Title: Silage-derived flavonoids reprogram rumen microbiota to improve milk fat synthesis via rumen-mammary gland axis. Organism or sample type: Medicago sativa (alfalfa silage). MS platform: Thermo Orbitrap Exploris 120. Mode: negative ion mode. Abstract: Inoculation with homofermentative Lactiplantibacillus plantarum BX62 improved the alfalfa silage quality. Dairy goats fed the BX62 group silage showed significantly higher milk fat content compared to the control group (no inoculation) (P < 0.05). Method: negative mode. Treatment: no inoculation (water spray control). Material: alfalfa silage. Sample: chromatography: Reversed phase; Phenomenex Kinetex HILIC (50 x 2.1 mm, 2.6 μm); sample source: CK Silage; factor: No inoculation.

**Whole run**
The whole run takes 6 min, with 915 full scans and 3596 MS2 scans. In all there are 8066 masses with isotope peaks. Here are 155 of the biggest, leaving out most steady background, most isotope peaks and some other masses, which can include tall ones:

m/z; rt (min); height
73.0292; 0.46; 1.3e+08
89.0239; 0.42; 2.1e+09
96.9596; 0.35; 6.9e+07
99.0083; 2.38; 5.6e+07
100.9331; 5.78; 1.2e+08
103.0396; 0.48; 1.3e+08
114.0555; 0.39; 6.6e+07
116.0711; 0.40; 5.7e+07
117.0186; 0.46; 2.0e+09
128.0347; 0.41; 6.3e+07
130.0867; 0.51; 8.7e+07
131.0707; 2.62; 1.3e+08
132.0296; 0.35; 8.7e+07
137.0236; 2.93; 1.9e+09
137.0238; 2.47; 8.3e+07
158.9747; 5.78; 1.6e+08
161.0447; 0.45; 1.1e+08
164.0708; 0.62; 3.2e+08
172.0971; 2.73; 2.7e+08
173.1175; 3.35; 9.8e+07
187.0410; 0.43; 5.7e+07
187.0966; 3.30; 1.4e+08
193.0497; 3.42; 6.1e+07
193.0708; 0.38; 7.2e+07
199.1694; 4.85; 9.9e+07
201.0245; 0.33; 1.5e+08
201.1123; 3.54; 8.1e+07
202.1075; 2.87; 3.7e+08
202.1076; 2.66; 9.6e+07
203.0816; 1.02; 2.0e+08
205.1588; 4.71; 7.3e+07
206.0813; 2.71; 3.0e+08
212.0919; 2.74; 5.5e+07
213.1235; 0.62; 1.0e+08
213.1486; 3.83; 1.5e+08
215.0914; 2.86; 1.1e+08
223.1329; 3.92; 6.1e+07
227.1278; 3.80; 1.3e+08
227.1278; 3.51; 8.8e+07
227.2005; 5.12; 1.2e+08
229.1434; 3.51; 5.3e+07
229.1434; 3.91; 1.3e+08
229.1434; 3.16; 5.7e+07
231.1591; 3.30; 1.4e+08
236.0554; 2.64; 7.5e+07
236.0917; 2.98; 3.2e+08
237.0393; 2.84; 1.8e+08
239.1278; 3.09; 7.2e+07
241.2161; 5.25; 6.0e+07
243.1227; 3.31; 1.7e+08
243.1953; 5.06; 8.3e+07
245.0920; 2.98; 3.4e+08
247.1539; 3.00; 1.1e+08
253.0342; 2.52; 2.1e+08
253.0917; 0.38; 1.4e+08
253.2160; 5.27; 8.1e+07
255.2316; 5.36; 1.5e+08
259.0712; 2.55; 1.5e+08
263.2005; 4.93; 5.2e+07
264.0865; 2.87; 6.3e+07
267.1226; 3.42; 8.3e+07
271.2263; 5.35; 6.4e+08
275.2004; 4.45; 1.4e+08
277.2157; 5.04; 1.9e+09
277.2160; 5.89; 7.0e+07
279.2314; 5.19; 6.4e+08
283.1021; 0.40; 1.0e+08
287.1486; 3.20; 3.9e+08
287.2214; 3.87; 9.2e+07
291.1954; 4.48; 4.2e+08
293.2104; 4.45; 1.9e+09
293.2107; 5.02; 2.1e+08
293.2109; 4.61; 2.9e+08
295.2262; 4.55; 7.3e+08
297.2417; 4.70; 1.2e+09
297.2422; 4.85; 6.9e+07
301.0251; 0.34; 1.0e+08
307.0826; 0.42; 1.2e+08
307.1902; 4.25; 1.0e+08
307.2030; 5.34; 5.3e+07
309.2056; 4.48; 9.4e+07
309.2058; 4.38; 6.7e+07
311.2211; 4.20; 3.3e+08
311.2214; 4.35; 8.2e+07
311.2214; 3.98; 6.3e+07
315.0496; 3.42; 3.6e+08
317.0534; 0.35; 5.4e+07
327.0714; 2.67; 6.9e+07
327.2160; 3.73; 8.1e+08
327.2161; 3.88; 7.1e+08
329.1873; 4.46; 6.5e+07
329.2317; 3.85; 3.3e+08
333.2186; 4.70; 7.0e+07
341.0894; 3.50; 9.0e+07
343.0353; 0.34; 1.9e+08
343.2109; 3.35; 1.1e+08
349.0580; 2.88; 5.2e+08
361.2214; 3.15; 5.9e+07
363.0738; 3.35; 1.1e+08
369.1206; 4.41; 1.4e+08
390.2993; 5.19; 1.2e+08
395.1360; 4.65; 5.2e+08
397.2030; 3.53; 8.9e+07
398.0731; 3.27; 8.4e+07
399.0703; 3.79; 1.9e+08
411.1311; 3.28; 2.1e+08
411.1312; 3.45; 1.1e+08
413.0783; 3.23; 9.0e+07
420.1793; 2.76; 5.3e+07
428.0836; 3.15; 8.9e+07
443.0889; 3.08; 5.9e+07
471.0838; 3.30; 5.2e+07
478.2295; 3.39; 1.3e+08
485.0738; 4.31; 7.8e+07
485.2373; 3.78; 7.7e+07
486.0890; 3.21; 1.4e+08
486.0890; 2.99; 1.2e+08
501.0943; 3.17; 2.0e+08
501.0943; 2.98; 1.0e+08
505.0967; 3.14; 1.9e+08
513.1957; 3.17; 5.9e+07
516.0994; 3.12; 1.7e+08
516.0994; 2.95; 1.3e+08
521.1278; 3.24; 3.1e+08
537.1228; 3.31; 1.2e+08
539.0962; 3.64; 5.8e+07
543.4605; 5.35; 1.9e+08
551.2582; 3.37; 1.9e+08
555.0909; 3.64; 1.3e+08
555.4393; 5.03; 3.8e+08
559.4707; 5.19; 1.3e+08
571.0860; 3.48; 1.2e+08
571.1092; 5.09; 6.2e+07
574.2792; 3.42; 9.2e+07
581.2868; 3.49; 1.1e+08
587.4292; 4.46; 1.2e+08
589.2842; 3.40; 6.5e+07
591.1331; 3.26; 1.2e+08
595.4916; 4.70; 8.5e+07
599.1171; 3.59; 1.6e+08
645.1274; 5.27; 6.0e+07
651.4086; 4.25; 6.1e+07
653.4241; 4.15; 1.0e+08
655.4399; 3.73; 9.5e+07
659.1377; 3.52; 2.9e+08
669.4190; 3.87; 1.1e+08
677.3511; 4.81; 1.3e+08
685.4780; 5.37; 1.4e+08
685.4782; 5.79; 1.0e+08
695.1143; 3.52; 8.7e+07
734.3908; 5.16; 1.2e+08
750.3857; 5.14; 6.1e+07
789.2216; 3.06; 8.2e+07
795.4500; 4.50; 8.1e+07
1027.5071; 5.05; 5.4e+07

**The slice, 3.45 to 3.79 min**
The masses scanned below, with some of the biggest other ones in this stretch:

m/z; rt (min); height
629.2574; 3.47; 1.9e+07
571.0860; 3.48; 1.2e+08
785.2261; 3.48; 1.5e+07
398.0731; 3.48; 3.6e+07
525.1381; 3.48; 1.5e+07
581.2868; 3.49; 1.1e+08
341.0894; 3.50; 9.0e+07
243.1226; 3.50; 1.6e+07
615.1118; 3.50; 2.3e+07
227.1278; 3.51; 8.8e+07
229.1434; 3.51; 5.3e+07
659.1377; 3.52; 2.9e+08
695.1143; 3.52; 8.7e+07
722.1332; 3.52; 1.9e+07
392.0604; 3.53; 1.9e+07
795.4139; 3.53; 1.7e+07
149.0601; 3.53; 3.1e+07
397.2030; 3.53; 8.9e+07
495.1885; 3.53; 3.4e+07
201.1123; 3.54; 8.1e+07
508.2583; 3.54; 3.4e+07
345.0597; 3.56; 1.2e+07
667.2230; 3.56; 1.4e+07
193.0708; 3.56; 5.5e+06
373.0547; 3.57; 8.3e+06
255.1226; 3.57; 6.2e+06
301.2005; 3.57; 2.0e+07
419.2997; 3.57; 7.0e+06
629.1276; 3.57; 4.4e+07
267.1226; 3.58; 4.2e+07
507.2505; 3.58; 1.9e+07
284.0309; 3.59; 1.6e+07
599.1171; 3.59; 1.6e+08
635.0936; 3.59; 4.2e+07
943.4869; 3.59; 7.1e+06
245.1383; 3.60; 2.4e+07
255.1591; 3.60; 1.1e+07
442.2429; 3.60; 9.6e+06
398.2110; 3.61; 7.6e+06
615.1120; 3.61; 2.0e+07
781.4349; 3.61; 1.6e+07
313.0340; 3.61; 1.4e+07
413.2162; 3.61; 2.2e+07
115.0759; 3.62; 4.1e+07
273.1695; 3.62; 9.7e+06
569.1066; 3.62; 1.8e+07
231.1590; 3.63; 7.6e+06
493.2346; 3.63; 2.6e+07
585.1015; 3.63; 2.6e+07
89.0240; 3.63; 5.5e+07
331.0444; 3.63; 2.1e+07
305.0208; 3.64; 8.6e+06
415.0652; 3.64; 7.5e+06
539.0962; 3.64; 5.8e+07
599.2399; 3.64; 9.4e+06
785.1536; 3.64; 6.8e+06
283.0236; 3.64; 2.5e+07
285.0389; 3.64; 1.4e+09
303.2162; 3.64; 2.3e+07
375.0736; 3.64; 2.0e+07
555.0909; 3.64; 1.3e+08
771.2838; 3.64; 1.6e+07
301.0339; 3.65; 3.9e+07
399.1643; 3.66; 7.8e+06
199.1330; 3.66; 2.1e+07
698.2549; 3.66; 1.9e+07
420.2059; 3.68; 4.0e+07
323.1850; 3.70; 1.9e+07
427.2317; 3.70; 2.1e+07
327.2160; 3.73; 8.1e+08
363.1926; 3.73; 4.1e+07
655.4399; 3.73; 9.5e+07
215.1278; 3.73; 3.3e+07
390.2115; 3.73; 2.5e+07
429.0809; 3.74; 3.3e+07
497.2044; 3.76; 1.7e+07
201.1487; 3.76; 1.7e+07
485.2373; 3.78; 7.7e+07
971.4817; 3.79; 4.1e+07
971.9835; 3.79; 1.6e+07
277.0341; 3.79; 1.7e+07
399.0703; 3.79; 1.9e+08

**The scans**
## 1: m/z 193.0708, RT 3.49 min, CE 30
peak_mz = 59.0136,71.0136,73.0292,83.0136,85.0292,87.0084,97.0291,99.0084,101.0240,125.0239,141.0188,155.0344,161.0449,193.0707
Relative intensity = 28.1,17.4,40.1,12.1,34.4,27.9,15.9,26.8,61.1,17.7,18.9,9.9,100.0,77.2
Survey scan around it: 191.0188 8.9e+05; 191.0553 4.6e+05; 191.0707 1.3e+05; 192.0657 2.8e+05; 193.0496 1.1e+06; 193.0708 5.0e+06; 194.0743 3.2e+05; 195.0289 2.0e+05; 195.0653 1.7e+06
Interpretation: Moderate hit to Quebrachitol, C1(OC)C(O)C(O)C(O)C(O)C1O; C7H14O6 as [M-H]-. The formula is firmer than the structure. Stereochemistry is not determined.
Peaks: 59.0136: C2H3O2- (C5H10O4 lost); 71.0136: C3H3O2- (C4H10O4 lost); 73.0292: C3H5O2- (C4H8O4 lost); 83.0136: C4H3O2-; 85.0292: C4H5O2- (C3H8O4 lost); 87.0084: C3H3O3- (C4H10O3 lost); 97.0291: C5H5O2-; 99.0084: C4H3O3-; 101.0240: C4H5O3- (C3H8O3 lost); 125.0239: C6H5O3-; 141.0188: C6H5O4-; 161.0449: C6H9O5- (CH4O lost); 193.0707: C7H13O6- precursor

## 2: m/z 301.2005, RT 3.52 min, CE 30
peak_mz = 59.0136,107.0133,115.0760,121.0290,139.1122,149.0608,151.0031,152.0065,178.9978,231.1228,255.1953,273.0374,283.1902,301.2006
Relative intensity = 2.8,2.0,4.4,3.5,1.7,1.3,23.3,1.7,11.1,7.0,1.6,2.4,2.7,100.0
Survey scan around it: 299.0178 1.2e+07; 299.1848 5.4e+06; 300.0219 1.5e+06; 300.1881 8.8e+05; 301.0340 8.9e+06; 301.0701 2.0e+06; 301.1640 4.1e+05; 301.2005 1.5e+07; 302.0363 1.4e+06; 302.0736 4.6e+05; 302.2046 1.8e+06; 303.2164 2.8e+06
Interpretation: Best ion formula, uncertain: C16H29O5-.

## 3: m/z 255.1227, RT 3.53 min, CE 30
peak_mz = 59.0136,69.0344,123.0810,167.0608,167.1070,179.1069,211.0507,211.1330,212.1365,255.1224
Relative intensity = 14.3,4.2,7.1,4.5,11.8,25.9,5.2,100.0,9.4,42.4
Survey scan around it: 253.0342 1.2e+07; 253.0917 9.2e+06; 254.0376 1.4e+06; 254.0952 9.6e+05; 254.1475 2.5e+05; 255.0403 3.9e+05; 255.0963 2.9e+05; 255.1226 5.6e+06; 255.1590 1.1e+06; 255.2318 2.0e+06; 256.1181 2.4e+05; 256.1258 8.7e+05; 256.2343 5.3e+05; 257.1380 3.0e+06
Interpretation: The ion is C13H19O5-. (p = 1.00).
Peaks: 59.0136: C2H3O2- (C11H16O3 lost); 69.0344: C4H5O- (C9H14O4 lost); 123.0810: C8H11O- (C5H8O4 lost); 167.1070: C10H15O2- (C3H4O3 lost); 179.1069: C11H15O2- (C2H4O3 lost); 211.1330: C12H19O3- (CO2 lost); 255.1224: C13H19O5- precursor

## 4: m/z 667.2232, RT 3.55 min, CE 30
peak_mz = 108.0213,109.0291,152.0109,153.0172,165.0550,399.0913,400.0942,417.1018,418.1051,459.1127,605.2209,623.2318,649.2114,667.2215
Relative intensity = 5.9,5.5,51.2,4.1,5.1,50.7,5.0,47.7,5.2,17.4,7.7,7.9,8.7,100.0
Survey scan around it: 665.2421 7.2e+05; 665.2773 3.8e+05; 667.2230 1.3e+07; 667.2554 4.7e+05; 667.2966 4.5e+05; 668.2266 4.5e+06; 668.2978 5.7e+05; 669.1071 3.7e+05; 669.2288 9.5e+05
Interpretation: Formula candidates: C30H37F2N4O9S-, score 0.83; C32H35N4O12-, score 0.17. If right, neutral C30H38F2N4O9S, [M-H]-. If C30H37F2N4O9S-: peaks explained: 649.2114 C30H35F2N4O8S-, 623.2318 C29H37F2N4O7S-, 605.2209 C29H35F2N4O6S-, 109.0291 C6H5O2-. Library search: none.

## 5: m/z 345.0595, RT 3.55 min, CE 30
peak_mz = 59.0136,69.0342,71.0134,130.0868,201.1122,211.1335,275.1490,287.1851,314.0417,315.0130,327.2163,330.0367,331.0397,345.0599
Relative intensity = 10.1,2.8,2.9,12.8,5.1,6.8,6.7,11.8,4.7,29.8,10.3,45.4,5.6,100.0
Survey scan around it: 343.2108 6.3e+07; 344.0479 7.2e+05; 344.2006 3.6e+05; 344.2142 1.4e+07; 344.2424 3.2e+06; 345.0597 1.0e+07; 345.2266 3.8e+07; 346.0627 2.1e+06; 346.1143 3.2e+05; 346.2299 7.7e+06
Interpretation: The ion is C17H13O8-. (p = 0.93).
Peaks: 59.0136: C2H3O2-; 69.0342: C4H5O-; 71.0134: C3H3O2-; 314.0417: C16H10O7-•; 330.0367: C16H10O8-•; 345.0599: C17H13O8- precursor

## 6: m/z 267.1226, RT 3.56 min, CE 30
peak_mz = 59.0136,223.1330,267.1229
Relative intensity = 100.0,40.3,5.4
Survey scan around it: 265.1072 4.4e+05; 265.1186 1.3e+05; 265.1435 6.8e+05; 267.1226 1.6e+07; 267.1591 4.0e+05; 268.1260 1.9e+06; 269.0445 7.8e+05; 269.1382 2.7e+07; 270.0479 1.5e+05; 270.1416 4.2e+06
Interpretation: Ion C14H19O5-, likely [M-H]- of C14H20O5; structure open. (p = 0.98).
Peaks: 59.0136: C2H3O2-; 223.1330: C13H19O3- (CO2 lost); 267.1229: C14H19O5- precursor

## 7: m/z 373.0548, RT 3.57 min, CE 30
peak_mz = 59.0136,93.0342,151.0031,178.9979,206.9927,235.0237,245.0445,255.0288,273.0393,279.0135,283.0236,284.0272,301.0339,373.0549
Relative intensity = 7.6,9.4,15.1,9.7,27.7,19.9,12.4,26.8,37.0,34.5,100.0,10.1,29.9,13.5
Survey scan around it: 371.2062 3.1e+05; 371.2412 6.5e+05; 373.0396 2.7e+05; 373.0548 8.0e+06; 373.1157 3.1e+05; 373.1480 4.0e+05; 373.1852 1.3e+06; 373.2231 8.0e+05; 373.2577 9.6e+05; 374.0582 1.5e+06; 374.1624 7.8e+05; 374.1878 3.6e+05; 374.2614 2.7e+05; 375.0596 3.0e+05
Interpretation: Ion C18H13O9-, likely [M-H]- of C18H14O9; structure open. (p = 0.99).
Peaks: 59.0136: C2H3O2-; 93.0342: C6H5O-; 235.0237: C11H7O6- (C7H6O3 lost); 245.0445: C13H9O5- (C5H4O4 lost); 273.0393: C14H9O6- (C4H4O3 lost); 279.0135: C12H7O8- (C6H6O lost); 301.0339: C15H9O7- (C3H4O2 lost); 373.0549: C18H13O9- precursor

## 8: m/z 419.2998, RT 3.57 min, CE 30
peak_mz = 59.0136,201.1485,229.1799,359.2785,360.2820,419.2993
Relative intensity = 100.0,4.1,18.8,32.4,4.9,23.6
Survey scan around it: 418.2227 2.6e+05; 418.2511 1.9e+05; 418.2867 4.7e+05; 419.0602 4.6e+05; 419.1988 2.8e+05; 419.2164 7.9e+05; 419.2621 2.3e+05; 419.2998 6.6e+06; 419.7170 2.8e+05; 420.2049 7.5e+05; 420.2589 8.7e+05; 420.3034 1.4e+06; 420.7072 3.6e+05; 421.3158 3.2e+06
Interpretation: Level 4: C22H43O7-.
Peaks: 59.0136: C2H3O2-; 201.1485: C11H21O3-; 229.1799: C13H25O3- (C9H18O4 lost); 359.2785: C20H39O5- (C2H4O2 lost); 419.2993: C22H43O7- precursor

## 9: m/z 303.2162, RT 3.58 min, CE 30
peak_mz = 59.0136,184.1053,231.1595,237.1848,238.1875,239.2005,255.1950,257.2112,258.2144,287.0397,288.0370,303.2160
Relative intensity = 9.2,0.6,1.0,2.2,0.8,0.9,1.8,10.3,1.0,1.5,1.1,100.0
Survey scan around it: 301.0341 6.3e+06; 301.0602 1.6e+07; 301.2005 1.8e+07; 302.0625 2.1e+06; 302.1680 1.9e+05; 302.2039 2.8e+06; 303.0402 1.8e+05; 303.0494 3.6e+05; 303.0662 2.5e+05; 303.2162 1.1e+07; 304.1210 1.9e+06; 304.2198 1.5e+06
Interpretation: The ion is C16H31O5-. (p = 0.98).
Peaks: 59.0136: C2H3O2-; 231.1595: C12H23O4- (C4H8O lost); 237.1848: C15H25O2-; 239.2005: C15H27O2- (CH2O2 + H2O lost); 255.1950: C15H27O3- (CH4O2 lost); 257.2112: C15H29O3- (CH2O2 lost); 303.2160: C16H31O5- precursor

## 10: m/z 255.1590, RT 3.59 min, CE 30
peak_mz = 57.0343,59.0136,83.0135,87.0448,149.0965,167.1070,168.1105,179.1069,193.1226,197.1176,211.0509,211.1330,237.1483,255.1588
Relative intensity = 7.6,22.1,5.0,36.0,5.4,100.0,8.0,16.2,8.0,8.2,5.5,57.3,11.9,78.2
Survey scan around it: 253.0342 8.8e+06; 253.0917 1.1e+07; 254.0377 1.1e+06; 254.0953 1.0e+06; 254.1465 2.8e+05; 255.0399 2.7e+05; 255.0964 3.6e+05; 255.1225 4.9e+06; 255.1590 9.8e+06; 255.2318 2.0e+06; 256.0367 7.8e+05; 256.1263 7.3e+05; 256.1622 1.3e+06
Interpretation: The ion is C14H23O4-. (p = 1.00).
Peaks: 57.0343: C3H5O- (C11H18O3 lost); 59.0136: C2H3O2- (C12H20O2 lost); 83.0135: C4H3O2- (C10H20O2 lost); 87.0448: C4H7O2- (C10H16O2 lost); 149.0965: C10H13O- (C4H10O3 lost); 167.1070: C10H15O2- (C4H8O2 lost); 179.1069: C11H15O2- (C3H8O2 lost); 193.1226: C12H17O2- (C2H6O2 lost); 197.1176: C11H17O3- (C3H6O lost); 211.1330: C12H19O3- (C2H4O lost); 237.1483: C14H21O3- (H2O lost); 255.1588: C14H23O4- precursor

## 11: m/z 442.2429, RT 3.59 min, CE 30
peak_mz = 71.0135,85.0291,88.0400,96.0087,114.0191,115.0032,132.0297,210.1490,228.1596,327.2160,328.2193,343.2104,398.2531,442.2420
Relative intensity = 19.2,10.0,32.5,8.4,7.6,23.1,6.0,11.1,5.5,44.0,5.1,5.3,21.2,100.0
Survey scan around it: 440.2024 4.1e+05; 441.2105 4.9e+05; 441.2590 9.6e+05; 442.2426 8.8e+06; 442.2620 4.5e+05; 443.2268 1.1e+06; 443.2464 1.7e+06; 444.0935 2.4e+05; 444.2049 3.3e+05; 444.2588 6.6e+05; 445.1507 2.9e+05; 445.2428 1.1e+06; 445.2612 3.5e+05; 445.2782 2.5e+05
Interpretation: Ion C22H36NO8-, likely [M-H]- of C22H37NO8; structure open. (p = 0.99). Likely class: Carboxylic acids and derivatives.
Peaks: 71.0135: C3H3O2-; 85.0291: C4H5O2-; 88.0400: C3H6NO2-; 96.0087: C4H2NO2-; 114.0191: C4H4NO3-; 115.0032: C4H3O4-; 132.0297: C4H6NO4-; 210.1490: C12H20NO2-; 228.1596: C12H22NO3-; 327.2160: C18H31O5- (C4H5NO3 lost); 343.2104: C18H31O6- (C4H5NO2 lost); 398.2531: C21H36NO6- (CO2 lost); 442.2420: C22H36NO8- precursor

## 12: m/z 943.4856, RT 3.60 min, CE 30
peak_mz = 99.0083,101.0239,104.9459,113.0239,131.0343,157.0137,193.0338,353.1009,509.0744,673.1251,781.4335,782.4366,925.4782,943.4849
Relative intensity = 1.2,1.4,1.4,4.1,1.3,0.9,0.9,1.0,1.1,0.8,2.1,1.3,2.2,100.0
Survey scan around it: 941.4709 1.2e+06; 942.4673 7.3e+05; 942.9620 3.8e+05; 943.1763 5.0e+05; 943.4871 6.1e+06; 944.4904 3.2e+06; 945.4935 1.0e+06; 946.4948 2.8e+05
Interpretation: The ion is C47H75O19-. (p = 0.99).
Peaks: 99.0083: C4H3O3-; 101.0239: C4H5O3-; 113.0239: C5H5O3-; 131.0343: C5H7O4-; 157.0137: C6H5O5-; 193.0338: C6H9O7-; 353.1009: C20H17O6-; 781.4335: C41H65O14- (C6H10O5 lost); 925.4782: C47H73O18- (H2O lost); 943.4849: C47H75O19- precursor

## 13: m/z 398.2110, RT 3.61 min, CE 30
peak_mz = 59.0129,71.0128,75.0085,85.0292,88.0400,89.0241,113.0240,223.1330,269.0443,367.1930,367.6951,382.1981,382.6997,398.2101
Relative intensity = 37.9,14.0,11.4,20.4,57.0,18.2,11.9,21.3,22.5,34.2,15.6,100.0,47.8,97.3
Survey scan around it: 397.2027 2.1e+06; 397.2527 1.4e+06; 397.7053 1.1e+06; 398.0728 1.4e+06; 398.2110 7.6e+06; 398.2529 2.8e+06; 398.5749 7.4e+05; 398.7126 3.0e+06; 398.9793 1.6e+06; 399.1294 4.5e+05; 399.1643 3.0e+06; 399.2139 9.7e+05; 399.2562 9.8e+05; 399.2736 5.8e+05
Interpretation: Low-mass fragments fit 113.0240 C5H5O3-, 89.0241 C3H5O3-, 88.0400 C3H6NO2-, 85.0292 C4H5O2-, 75.0085 C2H3O3-. Commonly read as 89.0241 (lactate), though other structures fit. Formula: undetermined. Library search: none. The spectrum may be mixed.

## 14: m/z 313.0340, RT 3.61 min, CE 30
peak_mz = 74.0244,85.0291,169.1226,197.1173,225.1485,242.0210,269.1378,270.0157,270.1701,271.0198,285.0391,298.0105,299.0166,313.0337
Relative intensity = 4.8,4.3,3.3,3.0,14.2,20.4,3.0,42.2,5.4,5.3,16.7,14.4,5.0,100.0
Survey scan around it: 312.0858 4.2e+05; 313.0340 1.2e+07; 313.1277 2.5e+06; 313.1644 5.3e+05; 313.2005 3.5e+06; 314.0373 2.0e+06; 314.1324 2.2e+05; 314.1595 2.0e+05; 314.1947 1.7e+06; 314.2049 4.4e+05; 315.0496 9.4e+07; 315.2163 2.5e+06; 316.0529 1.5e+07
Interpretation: Ion C16H9O7-, likely [M-H]- of C16H10O7; structure open. (p = 0.99).
Peaks: 285.0391: C15H9O6- (CO lost); 313.0337: C16H9O7- precursor

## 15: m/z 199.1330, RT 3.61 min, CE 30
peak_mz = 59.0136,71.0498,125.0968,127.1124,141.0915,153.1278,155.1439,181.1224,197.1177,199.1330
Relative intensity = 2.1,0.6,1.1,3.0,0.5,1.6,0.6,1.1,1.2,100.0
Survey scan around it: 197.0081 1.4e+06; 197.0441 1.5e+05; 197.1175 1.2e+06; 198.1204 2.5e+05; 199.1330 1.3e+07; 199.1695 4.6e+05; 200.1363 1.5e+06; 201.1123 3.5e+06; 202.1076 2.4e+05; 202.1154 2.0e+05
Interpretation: The ion is C11H19O3-. (p = 1.00).
Peaks: 59.0136: C2H3O2- (C9H16O lost); 71.0498: C4H7O- (C7H12O2 lost); 125.0968: C8H13O- (C3H6O2 lost); 127.1124: C8H15O- (C3H4O2 lost); 141.0915: C8H13O2- (C3H6O lost); 153.1278: C10H17O- (CH2O2 lost); 155.1439: C10H19O- (CO2 lost); 181.1224: C11H17O2- (H2O lost); 199.1330: C11H19O3- precursor

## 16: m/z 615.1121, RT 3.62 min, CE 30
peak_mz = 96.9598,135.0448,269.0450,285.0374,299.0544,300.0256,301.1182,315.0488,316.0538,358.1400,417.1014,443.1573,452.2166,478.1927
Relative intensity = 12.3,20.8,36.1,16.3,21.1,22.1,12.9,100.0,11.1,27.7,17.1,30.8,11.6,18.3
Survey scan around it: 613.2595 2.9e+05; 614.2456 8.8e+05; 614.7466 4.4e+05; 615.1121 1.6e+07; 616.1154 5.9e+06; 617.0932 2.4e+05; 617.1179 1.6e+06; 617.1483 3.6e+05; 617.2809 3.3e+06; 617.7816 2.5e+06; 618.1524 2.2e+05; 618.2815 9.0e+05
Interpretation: Best ion formula, uncertain: C32H23O13-. This ion alone may not settle the call. (p = 0.71).
Peaks: 135.0448: C8H7O2-; 269.0450: C15H9O5-; 299.0544: C16H11O6-; 300.0256: C15H8O7-•; 315.0488: C16H11O7-

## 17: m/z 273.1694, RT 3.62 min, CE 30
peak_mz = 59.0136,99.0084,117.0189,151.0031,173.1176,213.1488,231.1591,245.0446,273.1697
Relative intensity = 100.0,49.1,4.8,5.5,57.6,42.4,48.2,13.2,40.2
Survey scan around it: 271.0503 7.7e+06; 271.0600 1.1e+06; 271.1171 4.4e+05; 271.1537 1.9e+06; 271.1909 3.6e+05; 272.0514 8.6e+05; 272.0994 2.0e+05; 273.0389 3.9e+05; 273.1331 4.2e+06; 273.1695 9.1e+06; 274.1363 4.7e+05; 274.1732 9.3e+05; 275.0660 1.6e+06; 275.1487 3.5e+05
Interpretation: The ion is C14H25O5-. (p = 1.00).
Peaks: 59.0136: C2H3O2-; 99.0084: C4H3O3- (C10H22O2 lost); 117.0189: C4H5O4- (C10H20O lost); 173.1176: C9H17O3- (C5H8O2 lost); 213.1488: C12H21O3- (C2H4O2 lost); 231.1591: C12H23O4- (C2H2O lost); 273.1697: C14H25O5- precursor

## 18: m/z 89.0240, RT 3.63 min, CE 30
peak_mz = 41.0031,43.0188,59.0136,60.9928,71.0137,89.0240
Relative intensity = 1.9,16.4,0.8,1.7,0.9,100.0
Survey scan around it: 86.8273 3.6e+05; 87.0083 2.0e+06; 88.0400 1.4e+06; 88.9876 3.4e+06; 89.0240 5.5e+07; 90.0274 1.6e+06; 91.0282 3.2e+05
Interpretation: The ion is C3H5O3-. (p = 1.00).
Peaks: 41.0031: C2HO- (CH4O2 lost); 43.0188: C2H3O- (CH2O2 lost); 59.0136: C2H3O2- (CH2O lost); 60.9928: CHO3- (C2H4 lost); 71.0137: C3H3O2- (H2O lost); 89.0240: C3H5O3- precursor

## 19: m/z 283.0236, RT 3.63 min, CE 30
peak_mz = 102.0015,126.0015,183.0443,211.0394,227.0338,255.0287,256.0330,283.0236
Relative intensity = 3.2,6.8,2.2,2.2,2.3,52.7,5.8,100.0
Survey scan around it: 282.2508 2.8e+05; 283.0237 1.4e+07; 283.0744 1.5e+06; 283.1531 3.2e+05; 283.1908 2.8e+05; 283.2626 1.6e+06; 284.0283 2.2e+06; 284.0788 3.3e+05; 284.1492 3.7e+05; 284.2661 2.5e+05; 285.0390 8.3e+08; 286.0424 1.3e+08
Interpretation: Ion C15H7O6-, likely [M-H]- of C15H8O6; structure open. (p = 0.99).
Peaks: 183.0443: C12H7O2- (C3O4 lost); 211.0394: C13H7O3- (C2O3 lost); 227.0338: C13H7O4- (C2O2 lost); 283.0236: C15H7O6- precursor

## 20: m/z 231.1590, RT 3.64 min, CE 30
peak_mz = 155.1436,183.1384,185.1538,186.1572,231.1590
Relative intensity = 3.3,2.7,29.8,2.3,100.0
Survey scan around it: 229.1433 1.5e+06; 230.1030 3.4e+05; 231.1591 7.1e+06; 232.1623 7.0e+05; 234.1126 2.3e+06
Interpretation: The ion is C12H23O4-. (p = 1.00).
Peaks: 155.1436: C10H19O- (C2H4O3 lost); 183.1384: C11H19O2- (CH4O2 lost); 185.1538: C11H21O2- (CH2O2 lost); 231.1590: C12H23O4- precursor

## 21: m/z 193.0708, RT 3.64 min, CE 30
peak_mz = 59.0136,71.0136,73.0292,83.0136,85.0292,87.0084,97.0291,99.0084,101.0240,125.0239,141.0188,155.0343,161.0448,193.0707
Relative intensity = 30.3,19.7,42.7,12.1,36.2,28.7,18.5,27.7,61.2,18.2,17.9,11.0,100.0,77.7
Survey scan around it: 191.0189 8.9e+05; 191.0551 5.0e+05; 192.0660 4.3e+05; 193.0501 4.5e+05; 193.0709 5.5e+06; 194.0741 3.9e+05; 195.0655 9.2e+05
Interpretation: C7H14O6, [M-H]-: Quebrachitol or an isomer (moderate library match). COC1C(O)C(O)C(O)C(O)C1O.
Peaks: 59.0136: C2H3O2- (C5H10O4 lost); 71.0136: C3H3O2- (C4H10O4 lost); 73.0292: C3H5O2- (C4H8O4 lost); 83.0136: C4H3O2-; 85.0292: C4H5O2- (C3H8O4 lost); 87.0084: C3H3O3- (C4H10O3 lost); 97.0291: C5H5O2-; 99.0084: C4H3O3-; 101.0240: C4H5O3- (C3H8O3 lost); 125.0239: C6H5O3-; 141.0188: C6H5O4-; 161.0448: C6H9O5- (CH4O lost); 193.0707: C7H13O6- precursor

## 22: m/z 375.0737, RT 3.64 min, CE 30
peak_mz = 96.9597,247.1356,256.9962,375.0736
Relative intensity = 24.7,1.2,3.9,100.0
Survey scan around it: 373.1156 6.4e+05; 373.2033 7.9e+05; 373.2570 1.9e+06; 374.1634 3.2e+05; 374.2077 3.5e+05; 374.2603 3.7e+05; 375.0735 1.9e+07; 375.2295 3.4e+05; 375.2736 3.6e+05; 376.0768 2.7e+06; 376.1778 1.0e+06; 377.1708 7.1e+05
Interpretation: Best ion formula, uncertain: C15H19O9S-. (p = 0.73).
Peaks: 96.9597: HO4S-; 256.9962: C6H9O9S- (C9H10 lost); 375.0736: C15H19O9S- precursor

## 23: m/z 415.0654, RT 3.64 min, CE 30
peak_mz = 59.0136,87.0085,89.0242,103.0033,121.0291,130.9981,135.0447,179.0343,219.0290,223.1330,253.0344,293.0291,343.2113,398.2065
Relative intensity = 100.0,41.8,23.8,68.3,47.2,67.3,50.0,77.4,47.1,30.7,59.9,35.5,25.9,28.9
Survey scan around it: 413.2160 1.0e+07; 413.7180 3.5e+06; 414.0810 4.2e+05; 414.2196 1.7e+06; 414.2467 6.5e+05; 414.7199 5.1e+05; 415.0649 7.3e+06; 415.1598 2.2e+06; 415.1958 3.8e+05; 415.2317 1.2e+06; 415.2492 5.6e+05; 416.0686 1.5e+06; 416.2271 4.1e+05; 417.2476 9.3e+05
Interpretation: Ion C20H15O10-, likely [M-H]- of C20H16O10; structure open. (p = 1.00).
Structure candidates for C20H16O10 [M-H]-, most likely first: O=C(C=Cc1ccc(O)c(O)c1)OC(C(=O)O)C(OC(=O)c1ccccc1)C(=O)O (in silico) 0.20; something else 0.80
Peaks: 59.0136: C2H3O2-; 87.0085: C3H3O3-; 89.0242: C3H5O3-; 103.0033: C3H3O4-; 121.0291: C7H5O2-; 130.9981: C4H3O5-; 135.0447: C8H7O2-; 179.0343: C9H7O4-; 219.0290: C11H7O5- (C9H8O5 lost); 253.0344: C11H9O7- (C9H6O3 lost); 293.0291: C13H9O8- (C7H6O2 lost)

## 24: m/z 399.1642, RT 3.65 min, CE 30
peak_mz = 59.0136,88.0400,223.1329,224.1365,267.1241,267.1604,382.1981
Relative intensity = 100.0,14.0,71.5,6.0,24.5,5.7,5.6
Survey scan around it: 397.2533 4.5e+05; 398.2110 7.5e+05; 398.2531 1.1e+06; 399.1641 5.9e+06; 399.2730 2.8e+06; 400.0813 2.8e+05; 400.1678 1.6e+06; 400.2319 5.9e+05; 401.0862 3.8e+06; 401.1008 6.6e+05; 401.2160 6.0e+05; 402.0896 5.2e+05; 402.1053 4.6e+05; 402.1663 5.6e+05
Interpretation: Ion C19H27O9-, likely [M-H]- of C19H28O9; structure open. (p = 0.84).
Peaks: 59.0136: C2H3O2-; 223.1329: C13H19O3- (C6H8O6 lost)

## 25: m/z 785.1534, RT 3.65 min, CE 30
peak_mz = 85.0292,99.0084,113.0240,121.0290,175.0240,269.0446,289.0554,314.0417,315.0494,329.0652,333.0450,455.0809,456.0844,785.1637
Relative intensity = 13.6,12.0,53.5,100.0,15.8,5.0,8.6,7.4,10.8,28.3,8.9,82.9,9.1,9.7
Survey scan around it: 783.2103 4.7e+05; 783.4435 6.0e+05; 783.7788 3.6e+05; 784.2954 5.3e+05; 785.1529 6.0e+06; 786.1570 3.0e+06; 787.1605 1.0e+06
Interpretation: The ion is C36H33O20-. (p = 0.96).
Peaks: 85.0292: C4H5O2-; 99.0084: C4H3O3-; 113.0240: C5H5O3-; 121.0290: C7H5O2-; 175.0240: C6H7O6-; 269.0446: C15H9O5-; 289.0554: C11H13O9-; 315.0494: C16H11O7-; 329.0652: C17H13O7-; 333.0450: C12H13O11-; 455.0809: C19H19O13-

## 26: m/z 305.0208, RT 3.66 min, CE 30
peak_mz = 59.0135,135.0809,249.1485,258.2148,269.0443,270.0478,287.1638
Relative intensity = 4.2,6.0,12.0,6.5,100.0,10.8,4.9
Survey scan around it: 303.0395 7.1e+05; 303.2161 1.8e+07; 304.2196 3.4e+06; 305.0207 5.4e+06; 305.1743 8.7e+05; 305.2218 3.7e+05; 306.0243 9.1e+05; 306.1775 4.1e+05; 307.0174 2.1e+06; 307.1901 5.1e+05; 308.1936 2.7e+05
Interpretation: Ion C15H10ClO5-, likely [M+Cl]- of C15H10O5; structure open. (p = 0.86).
Peaks: 59.0135: C2H3O2-; 269.0443: C15H9O5- (HCl lost)

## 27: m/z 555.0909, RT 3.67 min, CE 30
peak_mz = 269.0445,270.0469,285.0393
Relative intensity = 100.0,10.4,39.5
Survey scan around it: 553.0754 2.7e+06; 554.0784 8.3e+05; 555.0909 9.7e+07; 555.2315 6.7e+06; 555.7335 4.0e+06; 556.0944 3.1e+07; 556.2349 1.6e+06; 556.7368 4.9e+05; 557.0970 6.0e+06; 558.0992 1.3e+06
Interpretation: Best ion formula, uncertain: C30H19O11-. (p = 0.73).
Peaks: 269.0445: C15H9O5-; 285.0393: C15H9O6-

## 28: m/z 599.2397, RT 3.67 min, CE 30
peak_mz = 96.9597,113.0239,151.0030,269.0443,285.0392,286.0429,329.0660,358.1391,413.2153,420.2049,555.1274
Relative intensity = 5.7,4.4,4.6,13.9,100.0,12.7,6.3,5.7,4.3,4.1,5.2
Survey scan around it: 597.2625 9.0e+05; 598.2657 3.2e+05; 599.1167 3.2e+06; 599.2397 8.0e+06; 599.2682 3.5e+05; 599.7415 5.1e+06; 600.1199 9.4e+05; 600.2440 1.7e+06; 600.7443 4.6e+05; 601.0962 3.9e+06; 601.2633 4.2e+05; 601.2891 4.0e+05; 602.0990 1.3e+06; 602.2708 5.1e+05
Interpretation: Reads as multiply charged ion. This ion alone may not settle the call. (p = 0.90) The spectrum may be mixed.

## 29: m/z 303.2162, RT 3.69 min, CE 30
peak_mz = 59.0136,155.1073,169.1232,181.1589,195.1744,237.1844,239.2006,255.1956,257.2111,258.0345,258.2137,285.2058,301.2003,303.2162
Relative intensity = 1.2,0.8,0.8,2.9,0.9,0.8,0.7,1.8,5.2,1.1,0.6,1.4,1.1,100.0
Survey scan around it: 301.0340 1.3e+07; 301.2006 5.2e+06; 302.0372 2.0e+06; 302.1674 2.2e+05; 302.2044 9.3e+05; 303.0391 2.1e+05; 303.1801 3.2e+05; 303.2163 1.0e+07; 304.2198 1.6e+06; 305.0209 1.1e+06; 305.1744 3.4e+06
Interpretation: The ion is C16H31O5-. (p = 1.00).
Peaks: 59.0136: C2H3O2-; 155.1073: C9H15O2- (C7H16O3 lost); 169.1232: C10H17O2- (C6H14O3 lost); 181.1589: C12H21O- (C4H10O4 lost); 195.1744: C13H23O- (C3H8O4 lost); 237.1844: C15H25O2-; 239.2006: C15H27O2- (CH2O2 + H2O lost); 255.1956: C15H27O3- (CH4O2 lost); 257.2111: C15H29O3- (CH2O2 lost); 285.2058: C16H29O4- (H2O lost); 303.2162: C16H31O5- precursor

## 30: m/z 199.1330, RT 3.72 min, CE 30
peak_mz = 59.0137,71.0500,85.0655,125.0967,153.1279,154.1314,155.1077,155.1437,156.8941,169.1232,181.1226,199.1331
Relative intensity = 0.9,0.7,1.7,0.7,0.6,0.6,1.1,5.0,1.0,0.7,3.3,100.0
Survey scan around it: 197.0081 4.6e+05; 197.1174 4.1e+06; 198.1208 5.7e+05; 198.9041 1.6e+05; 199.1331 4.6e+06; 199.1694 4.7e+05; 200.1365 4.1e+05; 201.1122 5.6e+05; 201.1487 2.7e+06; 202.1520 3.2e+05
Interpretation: The ion is C11H19O3-. (p = 1.00).
Peaks: 59.0137: C2H3O2- (C9H16O lost); 71.0500: C4H7O- (C7H12O2 lost); 85.0655: C5H9O- (C6H10O2 lost); 125.0967: C8H13O- (C3H6O2 lost); 153.1279: C10H17O- (CH2O2 lost); 155.1077: C9H15O2- (C2H4O lost); 155.1437: C10H19O- (CO2 lost); 169.1232: C10H17O2- (CH2O lost); 181.1226: C11H17O2- (H2O lost); 199.1331: C11H19O3- precursor

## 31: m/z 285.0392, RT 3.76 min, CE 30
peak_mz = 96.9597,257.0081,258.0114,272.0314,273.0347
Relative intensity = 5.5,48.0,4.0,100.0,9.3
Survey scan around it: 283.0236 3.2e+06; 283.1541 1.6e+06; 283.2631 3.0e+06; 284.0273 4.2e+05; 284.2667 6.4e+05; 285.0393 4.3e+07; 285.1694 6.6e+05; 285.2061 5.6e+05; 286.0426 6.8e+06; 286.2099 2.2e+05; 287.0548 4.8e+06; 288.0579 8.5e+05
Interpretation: The ion is C15H9O6-. (p = 0.94).
Peaks: 272.0314: C14H8O6-•

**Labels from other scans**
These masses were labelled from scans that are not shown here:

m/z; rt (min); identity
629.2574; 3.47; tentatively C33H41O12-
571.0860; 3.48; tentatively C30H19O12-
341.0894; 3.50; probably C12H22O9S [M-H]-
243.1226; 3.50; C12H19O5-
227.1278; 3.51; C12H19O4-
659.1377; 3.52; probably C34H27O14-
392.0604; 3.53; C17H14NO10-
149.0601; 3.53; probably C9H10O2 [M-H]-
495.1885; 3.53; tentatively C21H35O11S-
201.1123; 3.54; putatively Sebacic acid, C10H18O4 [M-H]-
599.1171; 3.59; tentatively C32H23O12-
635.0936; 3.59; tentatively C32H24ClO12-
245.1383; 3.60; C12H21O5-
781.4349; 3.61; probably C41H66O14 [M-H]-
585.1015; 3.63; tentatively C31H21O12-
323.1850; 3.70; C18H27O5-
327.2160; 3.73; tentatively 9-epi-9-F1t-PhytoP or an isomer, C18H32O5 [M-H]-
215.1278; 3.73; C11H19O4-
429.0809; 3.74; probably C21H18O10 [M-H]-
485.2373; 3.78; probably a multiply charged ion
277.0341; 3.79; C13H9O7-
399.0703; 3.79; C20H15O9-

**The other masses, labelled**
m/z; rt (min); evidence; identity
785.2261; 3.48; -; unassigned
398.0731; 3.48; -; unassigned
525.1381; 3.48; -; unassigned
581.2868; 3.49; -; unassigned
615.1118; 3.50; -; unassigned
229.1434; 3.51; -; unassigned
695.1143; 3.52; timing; probably [M+Cl]- of the molecule that gives 659.1377 (C34H28O14)
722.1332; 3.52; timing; probably [M+NO3]- of the molecule that gives 659.1377 (C34H28O14)
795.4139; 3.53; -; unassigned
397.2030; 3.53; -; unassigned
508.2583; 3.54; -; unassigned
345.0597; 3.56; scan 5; C17H13O8-
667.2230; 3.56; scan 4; unassigned
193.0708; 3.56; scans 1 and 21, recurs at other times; tentatively Quebrachitol or an isomer, C7H14O6 [M-H]- (perhaps background, or a peak's tail)
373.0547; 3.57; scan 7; probably C18H14O9 [M-H]-
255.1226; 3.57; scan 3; C13H19O5-
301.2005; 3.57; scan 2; tentatively C16H29O5-
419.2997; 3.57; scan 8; C22H43O7-
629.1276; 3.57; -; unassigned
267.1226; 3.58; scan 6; probably C14H20O5 [M-H]-
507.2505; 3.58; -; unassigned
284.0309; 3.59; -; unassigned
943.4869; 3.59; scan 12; C47H75O19-
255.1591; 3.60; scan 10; C14H23O4-
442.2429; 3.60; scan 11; probably C22H37NO8 [M-H]-
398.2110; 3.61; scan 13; unassigned
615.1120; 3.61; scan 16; tentatively C32H23O13-
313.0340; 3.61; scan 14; probably C16H10O7 [M-H]-
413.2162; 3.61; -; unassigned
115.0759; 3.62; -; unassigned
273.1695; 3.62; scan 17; C14H25O5-
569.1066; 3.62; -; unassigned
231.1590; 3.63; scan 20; C12H23O4-
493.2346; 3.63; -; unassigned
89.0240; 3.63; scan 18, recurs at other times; C3H5O3- (perhaps background, or a peak's tail)
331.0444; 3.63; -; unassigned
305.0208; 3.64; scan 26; probably C15H10O5 [M+Cl]-
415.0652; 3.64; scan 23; probably C20H16O10 [M-H]-
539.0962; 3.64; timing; probably [2M-H]- of the molecule that gives 305.0208 (C15H10O5)
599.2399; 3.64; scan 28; probably a multiply charged ion
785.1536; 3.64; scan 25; C36H33O20-
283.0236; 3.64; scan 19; probably C15H8O6 [M-H]-
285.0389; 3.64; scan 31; C15H9O6-
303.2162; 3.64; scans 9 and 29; C16H31O5-
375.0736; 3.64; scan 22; tentatively C15H19O9S-
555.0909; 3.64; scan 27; tentatively C30H19O11-
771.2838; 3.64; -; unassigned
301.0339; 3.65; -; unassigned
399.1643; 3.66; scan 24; probably C19H28O9 [M-H]-
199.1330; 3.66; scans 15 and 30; C11H19O3-
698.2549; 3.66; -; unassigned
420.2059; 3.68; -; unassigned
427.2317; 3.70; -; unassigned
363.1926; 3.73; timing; probably [M+Cl]- of the molecule that gives 327.2160 (tentatively 9-epi-9-F1t-PhytoP or an isomer)
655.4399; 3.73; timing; probably [2M-H]- of the molecule that gives 327.2160 (tentatively 9-epi-9-F1t-PhytoP or an isomer)
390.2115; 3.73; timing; probably [M+NO3]- of the molecule that gives 327.2160 (tentatively 9-epi-9-F1t-PhytoP or an isomer)
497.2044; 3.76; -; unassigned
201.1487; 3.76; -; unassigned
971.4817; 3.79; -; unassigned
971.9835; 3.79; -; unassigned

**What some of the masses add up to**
- At 3.52 min, 3 masses probably come from one molecule, C34H28O14: 659.1377 [M-H]-, 695.1143 [M+Cl]- and 722.1332 [M+NO3]-.
- At 3.64 min, 2 masses probably come from one molecule, C15H10O5: 305.0208 [M+Cl]- and 539.0962 [2M-H]-.
- At 3.73 min, 4 masses probably come from one molecule, tentatively 9-epi-9-F1t-PhytoP or an isomer (C18H32O5): 327.2160 [M-H]-, 363.1926 [M+Cl]-, 390.2115 [M+NO3]- and 655.4399 [2M-H]-.